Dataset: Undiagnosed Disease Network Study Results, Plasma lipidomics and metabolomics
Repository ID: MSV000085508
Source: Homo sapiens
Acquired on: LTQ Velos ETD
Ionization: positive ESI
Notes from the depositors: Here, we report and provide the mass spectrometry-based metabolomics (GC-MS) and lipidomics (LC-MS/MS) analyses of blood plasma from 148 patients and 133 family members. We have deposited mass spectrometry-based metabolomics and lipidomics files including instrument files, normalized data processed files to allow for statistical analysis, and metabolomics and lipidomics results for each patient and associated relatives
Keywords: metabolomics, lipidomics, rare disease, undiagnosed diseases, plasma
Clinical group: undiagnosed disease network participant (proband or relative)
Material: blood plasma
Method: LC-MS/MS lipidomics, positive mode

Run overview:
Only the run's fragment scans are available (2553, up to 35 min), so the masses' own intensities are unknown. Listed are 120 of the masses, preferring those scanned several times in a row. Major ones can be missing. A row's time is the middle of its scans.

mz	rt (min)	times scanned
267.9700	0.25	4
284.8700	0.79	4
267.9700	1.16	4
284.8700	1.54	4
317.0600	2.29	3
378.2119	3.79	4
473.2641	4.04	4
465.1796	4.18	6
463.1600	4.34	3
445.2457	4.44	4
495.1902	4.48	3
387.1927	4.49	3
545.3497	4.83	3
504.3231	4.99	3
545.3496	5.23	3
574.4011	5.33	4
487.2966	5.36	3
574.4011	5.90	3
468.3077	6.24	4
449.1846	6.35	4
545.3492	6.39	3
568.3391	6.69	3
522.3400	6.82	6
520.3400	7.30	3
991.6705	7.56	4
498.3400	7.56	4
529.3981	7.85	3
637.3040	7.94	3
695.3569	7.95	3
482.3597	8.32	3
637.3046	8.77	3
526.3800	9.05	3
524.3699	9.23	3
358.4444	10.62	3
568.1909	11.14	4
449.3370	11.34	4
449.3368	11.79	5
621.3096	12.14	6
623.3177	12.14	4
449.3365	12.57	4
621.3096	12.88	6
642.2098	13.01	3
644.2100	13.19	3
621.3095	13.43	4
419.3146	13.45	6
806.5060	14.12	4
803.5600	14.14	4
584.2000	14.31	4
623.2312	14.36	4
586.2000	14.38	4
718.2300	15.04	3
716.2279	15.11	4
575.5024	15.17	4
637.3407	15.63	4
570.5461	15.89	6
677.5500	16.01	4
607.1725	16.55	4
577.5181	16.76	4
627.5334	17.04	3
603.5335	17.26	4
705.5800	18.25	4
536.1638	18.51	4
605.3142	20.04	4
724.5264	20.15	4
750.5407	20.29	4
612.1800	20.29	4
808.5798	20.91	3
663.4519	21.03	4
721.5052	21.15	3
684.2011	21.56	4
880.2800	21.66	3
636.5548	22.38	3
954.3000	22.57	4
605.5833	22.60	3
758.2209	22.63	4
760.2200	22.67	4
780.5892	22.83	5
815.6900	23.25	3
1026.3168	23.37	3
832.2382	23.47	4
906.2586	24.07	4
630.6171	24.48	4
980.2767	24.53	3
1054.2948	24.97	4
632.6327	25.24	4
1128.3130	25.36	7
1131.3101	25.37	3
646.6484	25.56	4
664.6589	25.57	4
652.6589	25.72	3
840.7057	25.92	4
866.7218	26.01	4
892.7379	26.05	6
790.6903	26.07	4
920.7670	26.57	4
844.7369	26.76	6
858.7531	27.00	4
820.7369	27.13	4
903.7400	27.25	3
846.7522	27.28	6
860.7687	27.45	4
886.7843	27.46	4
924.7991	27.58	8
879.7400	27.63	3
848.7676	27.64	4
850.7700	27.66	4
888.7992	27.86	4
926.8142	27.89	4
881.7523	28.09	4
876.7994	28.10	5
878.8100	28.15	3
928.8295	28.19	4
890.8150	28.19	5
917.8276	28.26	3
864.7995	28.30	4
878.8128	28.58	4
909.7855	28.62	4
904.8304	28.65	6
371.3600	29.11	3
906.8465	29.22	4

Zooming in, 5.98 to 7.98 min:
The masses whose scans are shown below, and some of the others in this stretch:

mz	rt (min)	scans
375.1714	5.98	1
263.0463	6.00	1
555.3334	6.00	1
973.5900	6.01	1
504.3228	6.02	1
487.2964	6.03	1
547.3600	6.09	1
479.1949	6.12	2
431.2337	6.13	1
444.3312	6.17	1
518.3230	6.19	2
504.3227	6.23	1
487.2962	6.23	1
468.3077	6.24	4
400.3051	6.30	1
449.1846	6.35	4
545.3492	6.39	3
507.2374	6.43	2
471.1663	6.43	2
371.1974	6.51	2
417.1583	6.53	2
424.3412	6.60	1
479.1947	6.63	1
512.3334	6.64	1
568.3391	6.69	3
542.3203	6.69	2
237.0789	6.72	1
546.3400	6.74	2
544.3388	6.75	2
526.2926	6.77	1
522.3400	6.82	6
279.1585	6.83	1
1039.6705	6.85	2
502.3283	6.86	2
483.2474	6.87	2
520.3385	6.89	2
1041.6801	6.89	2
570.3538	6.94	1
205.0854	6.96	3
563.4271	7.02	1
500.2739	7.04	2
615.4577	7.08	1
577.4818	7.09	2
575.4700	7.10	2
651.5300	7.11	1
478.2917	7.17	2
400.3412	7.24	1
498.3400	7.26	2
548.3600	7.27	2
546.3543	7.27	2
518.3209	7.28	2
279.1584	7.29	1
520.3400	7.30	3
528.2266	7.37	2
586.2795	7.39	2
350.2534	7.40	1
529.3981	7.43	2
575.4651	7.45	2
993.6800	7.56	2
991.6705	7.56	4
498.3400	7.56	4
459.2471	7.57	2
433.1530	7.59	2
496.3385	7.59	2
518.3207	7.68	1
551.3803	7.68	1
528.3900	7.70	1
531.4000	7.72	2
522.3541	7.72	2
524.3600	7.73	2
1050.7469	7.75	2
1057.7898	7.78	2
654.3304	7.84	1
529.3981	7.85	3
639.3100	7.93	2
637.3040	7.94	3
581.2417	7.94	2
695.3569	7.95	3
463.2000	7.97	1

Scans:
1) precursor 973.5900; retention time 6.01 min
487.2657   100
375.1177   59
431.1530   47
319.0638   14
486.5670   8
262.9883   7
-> Best ion formula, uncertain: C58H87O8P2+. A better scan would help confirm this.

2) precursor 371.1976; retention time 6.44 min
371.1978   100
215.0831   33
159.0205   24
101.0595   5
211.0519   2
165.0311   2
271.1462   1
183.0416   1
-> Reads as metal adduct ion.

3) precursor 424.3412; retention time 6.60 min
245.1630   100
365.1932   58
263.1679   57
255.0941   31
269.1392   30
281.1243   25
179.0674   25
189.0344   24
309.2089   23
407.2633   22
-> Best ion formula, uncertain: C25H46NO4+.

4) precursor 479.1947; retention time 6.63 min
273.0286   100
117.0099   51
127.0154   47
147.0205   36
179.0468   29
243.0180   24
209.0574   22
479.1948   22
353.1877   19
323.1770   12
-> C21H37O8P2+; most likely C21H36O8P2 as [M+H]+. No structure assigned.
Structure candidates for C21H36O8P2 [M+H]+, most likely first: COP(=O)(OC)OCC1(CO)COP(Oc2ccc(C(C)(C)C)cc2C(C)(C)C)OC1 (in silico): 0.13 | something else: 0.87

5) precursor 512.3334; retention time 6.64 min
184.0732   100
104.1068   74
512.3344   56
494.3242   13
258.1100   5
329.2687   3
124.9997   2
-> Neutral losses: H2O to 494.3242. Tentatively the lipid LPC 16:0;O (C24H50NO8P, [M+H]+).

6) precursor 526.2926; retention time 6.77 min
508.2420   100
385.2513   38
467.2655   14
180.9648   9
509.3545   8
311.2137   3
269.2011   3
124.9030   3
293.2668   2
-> Best ion formula, uncertain: C30H36N7O2+. A better scan would help confirm this.

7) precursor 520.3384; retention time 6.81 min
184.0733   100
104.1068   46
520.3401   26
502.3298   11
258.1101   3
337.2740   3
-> [M+H]+ of LPC 18:2, C26H50NO7P (rule-based lipid annotation).

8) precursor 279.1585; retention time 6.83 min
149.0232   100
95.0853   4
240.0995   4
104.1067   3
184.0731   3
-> [M+H]+ of C16H22O4; a weak lead is Dibutyl phthalate, CCCCOC(=O)c1ccccc1C(=O)OCCCC or something close to it. Likely class: Benzene and substituted derivatives.

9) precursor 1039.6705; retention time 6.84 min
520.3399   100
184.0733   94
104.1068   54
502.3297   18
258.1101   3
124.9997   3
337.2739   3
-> Comes out with scan 7, and the two masses fit one molecule, C26H50NO7P, as [M+H]+ there and [2M+H]+ here. So this ion is probably C52H101N2O14P2+.

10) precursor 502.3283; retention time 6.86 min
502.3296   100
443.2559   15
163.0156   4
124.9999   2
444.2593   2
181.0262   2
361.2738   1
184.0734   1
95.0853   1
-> Neutral losses: C3H9N to 443.2559. Best ion formula, uncertain: C26H49NO6P+.

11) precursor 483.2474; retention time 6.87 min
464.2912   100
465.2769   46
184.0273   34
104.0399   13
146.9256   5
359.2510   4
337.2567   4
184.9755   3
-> Best ion formula, uncertain: C23H41NaO7P+. This ion alone may not settle the call. Much of the strong signal is not assigned to this ion.

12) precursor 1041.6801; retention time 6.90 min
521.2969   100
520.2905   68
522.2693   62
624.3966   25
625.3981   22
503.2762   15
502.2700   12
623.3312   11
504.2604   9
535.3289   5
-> Best ion formula, uncertain: C52H101N2O14P2+. What was isolated is the M+2 isotope of that ion.

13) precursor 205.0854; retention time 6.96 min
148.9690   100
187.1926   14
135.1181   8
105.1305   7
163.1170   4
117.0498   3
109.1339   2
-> Best ion formula, uncertain: C12H13O3+. A better scan would help confirm this. Much of the strong signal is not assigned to this ion.

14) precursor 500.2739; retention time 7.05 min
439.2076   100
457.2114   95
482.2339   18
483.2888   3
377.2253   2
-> The ion is C23H44NNaO7P+. A better scan would help confirm this.

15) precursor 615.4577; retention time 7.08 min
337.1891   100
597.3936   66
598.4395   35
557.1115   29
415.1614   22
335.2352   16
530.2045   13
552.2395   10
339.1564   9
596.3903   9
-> The ion is C36H64NaO6+. This ion alone may not settle the call.

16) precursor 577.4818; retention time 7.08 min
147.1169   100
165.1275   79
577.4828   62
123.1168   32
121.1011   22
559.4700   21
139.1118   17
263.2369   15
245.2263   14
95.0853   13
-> Best ion formula, uncertain: C36H65O5+. A better scan would help confirm this.

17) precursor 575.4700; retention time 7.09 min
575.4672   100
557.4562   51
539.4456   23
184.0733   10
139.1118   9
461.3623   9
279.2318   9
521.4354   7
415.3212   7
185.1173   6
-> Low-mass fragments fit 139.1118 C9H15O+.

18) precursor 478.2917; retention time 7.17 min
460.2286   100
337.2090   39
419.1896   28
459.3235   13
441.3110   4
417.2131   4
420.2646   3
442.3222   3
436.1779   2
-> The ion is C23H45NO7P+. A better scan would help confirm this. Much of the strong signal is not assigned to this ion.

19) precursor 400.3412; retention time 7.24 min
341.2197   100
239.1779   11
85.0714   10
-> The ion is C23H46NO4+. A better scan would help confirm this. Much of the strong signal is not assigned to this ion.

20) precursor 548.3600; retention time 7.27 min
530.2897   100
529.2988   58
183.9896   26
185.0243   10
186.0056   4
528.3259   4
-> Best ion formula, uncertain: C28H53NO7P+. What was isolated is the M+2 isotope of that ion.

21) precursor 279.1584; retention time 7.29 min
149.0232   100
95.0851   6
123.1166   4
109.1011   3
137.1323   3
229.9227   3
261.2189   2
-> [M+H]+ of C16H22O4; a weak lead is Dibutyl phthalate, CCCCOC(=O)c1ccccc1C(=O)OCCCC or something close to it. Likely class: Benzene and substituted derivatives.

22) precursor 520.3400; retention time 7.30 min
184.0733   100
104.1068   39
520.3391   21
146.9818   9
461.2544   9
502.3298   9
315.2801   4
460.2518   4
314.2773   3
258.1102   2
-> Tentatively the lipid LPC 18:2 (C26H50NO7P, [M+H]+).

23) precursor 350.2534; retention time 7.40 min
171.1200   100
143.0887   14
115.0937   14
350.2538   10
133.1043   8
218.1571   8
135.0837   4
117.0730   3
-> Tentative formulas, best first: C18H40NOS2+ 0.16.

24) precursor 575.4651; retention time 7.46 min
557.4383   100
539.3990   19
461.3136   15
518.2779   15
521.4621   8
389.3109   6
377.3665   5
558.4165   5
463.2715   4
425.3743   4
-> Best ion formula, uncertain: C36H63O5+. A better scan would help confirm this. Much of the strong signal is not assigned to this ion.

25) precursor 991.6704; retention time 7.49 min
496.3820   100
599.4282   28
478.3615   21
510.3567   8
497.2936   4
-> The ion is C48H101N2O14P2+. A better scan would help confirm this.

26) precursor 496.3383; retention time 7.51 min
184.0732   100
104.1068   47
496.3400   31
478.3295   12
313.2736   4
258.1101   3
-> Level 3: LPC 16:0 | C24H50NO7P | [M+H]+.

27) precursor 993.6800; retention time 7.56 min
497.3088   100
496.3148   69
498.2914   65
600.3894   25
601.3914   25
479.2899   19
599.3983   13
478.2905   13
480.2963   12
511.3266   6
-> Best ion formula, uncertain: C48H101N2O14P2+. What was isolated is the M+2 isotope of that ion.

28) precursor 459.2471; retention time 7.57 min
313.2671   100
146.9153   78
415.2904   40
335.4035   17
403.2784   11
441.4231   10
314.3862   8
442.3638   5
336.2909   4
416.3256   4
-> Best ion formula, uncertain: C21H41NaO7P+.

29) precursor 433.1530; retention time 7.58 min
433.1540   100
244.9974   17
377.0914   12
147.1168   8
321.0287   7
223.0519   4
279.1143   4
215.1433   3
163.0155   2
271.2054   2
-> Neutral losses: C4H8 to 377.0914. Low-mass fragments fit 147.1168 C11H15+. Tentative formulas, best first: C24H27NaO4P+ 0.25.

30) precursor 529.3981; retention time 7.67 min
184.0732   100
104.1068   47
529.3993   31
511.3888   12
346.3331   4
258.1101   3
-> Neutral losses: H2O to 511.3888. Low-mass fragments fit 104.1068 C5H14NO+. Tentative formulas, best first: C25H58N2O7P+ 0.23.

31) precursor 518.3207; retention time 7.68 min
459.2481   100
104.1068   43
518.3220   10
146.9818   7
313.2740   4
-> Neutral losses: C3H9N to 459.2481. Probably LPC 16:0, C24H50NO7P, as [M+Na]+.

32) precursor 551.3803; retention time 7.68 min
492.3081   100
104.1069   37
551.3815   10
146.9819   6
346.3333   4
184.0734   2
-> Neutral losses: C3H9N to 492.3081. Low-mass fragments fit 104.1069 C5H14NO+.

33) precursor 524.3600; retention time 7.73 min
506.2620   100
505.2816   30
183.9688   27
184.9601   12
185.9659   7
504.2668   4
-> Best ion formula, uncertain: C26H53NO7P+. What was isolated is the M+2 isotope of that ion.

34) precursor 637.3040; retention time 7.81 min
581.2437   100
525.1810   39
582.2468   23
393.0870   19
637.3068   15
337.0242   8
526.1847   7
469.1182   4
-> Neutral losses: C4H8 to 581.2437. Best ion formula, uncertain: C33H51O8P2+.
Structure candidates for C33H50O8P2 [M+H]+, most likely first: CC(C)(C)c1ccc(OP2(=O)OCC3(CO2)COP(=O)(Oc2ccc(C(C)(C)C)cc2C(C)(C)C)OC3)c(C(C)(C)C)c1: 0.47 | something else: 0.53

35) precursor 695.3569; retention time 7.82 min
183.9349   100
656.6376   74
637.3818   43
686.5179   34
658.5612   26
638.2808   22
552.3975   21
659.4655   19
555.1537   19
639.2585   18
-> Best ion formula, uncertain: C35H57N2O8P2+. This ion alone may not settle the call. Much of the strong signal is not assigned to this ion.

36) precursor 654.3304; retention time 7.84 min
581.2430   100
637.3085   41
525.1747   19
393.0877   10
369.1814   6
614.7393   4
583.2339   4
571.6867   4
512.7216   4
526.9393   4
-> C33H54NO8P2+; most likely C33H50O8P2 as [M+NH4]+. No structure assigned. A better scan would help confirm this.
Structure candidates for C33H50O8P2 [M+NH4]+, most likely first: CC(C)(C)c1ccc(OP2(=O)OCC3(CO2)COP(=O)(Oc2ccc(C(C)(C)C)cc2C(C)(C)C)OC3)c(C(C)(C)C)c1: 0.28 | something else: 0.72

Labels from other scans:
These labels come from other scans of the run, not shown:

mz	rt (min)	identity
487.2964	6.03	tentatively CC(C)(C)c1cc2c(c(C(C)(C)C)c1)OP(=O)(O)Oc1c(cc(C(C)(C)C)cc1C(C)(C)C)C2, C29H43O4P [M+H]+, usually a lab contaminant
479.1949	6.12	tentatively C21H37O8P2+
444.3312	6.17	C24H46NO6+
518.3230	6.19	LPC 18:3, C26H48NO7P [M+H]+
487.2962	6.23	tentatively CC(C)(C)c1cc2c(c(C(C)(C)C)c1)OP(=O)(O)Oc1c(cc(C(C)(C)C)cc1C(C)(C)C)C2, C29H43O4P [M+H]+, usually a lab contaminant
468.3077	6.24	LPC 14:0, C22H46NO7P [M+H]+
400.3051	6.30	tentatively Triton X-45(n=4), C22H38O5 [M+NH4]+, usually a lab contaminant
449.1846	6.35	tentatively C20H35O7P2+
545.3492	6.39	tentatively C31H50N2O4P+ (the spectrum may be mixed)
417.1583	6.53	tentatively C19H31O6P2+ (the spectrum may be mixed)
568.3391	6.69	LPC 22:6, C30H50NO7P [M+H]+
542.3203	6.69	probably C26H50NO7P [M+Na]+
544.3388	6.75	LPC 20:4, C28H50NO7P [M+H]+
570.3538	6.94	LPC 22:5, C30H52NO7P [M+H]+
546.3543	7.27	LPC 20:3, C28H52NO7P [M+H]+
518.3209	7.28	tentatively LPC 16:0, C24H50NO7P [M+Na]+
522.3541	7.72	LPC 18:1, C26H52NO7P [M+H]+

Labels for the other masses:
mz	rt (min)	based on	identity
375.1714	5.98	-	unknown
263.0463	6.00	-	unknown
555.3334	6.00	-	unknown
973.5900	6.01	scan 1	tentatively C58H87O8P2+
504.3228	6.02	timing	probably [M+NH4]+ of the molecule that gives 487.2964 (C29H43O4P), usually a lab contaminant
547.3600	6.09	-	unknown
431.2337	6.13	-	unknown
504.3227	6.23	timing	probably [M+NH4]+ of the molecule that gives 487.2962 (C29H43O4P), usually a lab contaminant
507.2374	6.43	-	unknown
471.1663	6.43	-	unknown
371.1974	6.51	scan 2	probably a metal adduct ion
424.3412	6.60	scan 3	tentatively C25H46NO4+
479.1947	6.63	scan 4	probably C21H36O8P2 [M+H]+
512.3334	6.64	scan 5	tentatively LPC 16:0;O, C24H50NO8P [M+H]+
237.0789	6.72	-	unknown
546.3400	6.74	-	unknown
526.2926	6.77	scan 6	tentatively C30H36N7O2+
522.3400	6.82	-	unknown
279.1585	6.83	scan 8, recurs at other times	tentatively Dibutyl phthalate or an isomer, C16H22O4 [M+H]+, usually a lab contaminant (perhaps background, or a peak's tail)
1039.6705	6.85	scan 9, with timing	probably [2M+H]+ of the molecule that gives 520.3385 (LPC 18:2)
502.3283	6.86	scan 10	tentatively C26H49NO6P+
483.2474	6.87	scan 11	tentatively C23H41NaO7P+ (the spectrum may be mixed)
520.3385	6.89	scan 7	LPC 18:2, C26H50NO7P [M+H]+
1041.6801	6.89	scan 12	perhaps an isotope peak of C52H101N2O14P2+
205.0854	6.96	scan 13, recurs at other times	tentatively C12H13O3+ (the spectrum may be mixed) (perhaps background, or a peak's tail)
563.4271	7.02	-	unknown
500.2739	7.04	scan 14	probably C23H44NNaO7P+
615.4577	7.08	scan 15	probably C36H64NaO6+
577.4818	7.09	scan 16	tentatively C36H65O5+
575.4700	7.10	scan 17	unknown
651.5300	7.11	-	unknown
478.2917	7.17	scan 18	probably C23H45NO7P+ (the spectrum may be mixed)
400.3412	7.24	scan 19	probably C23H46NO4+ (the spectrum may be mixed)
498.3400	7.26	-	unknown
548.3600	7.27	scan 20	perhaps an isotope peak of C28H53NO7P+
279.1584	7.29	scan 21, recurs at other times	tentatively Dibutyl phthalate or an isomer, C16H22O4 [M+H]+, usually a lab contaminant (perhaps background, or a peak's tail)
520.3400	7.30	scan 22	tentatively LPC 18:2, C26H50NO7P [M+H]+
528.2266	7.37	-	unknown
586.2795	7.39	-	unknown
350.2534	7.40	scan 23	unknown
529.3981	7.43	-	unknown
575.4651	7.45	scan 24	tentatively C36H63O5+ (the spectrum may be mixed)
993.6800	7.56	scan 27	perhaps an isotope peak of C48H101N2O14P2+
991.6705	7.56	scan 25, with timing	probably [2M+H]+ of the molecule that gives 496.3385 (LPC 16:0)
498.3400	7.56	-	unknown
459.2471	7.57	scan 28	tentatively C21H41NaO7P+
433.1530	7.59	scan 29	unknown
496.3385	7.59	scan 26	LPC 16:0, C24H50NO7P [M+H]+
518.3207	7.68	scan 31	likely LPC 16:0, C24H50NO7P [M+Na]+
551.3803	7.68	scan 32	unknown
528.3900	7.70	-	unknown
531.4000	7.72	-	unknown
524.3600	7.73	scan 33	perhaps an isotope peak of C26H53NO7P+
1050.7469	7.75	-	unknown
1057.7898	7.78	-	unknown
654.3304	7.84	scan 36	probably C33H50O8P2 [M+NH4]+
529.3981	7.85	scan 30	unknown
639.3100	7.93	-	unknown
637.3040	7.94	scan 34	tentatively C33H51O8P2+
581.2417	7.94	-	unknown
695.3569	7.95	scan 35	tentatively C35H57N2O8P2+ (the spectrum may be mixed)
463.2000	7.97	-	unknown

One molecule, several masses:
- At 6.03 min, 2 masses probably come from one molecule, tentatively CC(C)(C)c1cc2c(c(C(C)(C)C)c1)OP(=O)(O)Oc1c(cc(C(C)(C)C)cc1C(C)(C)C)C2 (C29H43O4P), usually a lab contaminant: 487.2964 [M+H]+ and 504.3228 [M+NH4]+.
- At 6.23 min, 2 masses probably come from one molecule, tentatively CC(C)(C)c1cc2c(c(C(C)(C)C)c1)OP(=O)(O)Oc1c(cc(C(C)(C)C)cc1C(C)(C)C)C2 (C29H43O4P), usually a lab contaminant: 487.2962 [M+H]+ and 504.3227 [M+NH4]+.
- At 6.89 min, 2 masses probably come from one molecule, LPC 18:2 (C26H50NO7P): 520.3385 [M+H]+ and 1039.6705 [2M+H]+.
- At 7.59 min, 2 masses probably come from one molecule, LPC 16:0 (C24H50NO7P): 496.3385 [M+H]+ and 991.6705 [2M+H]+.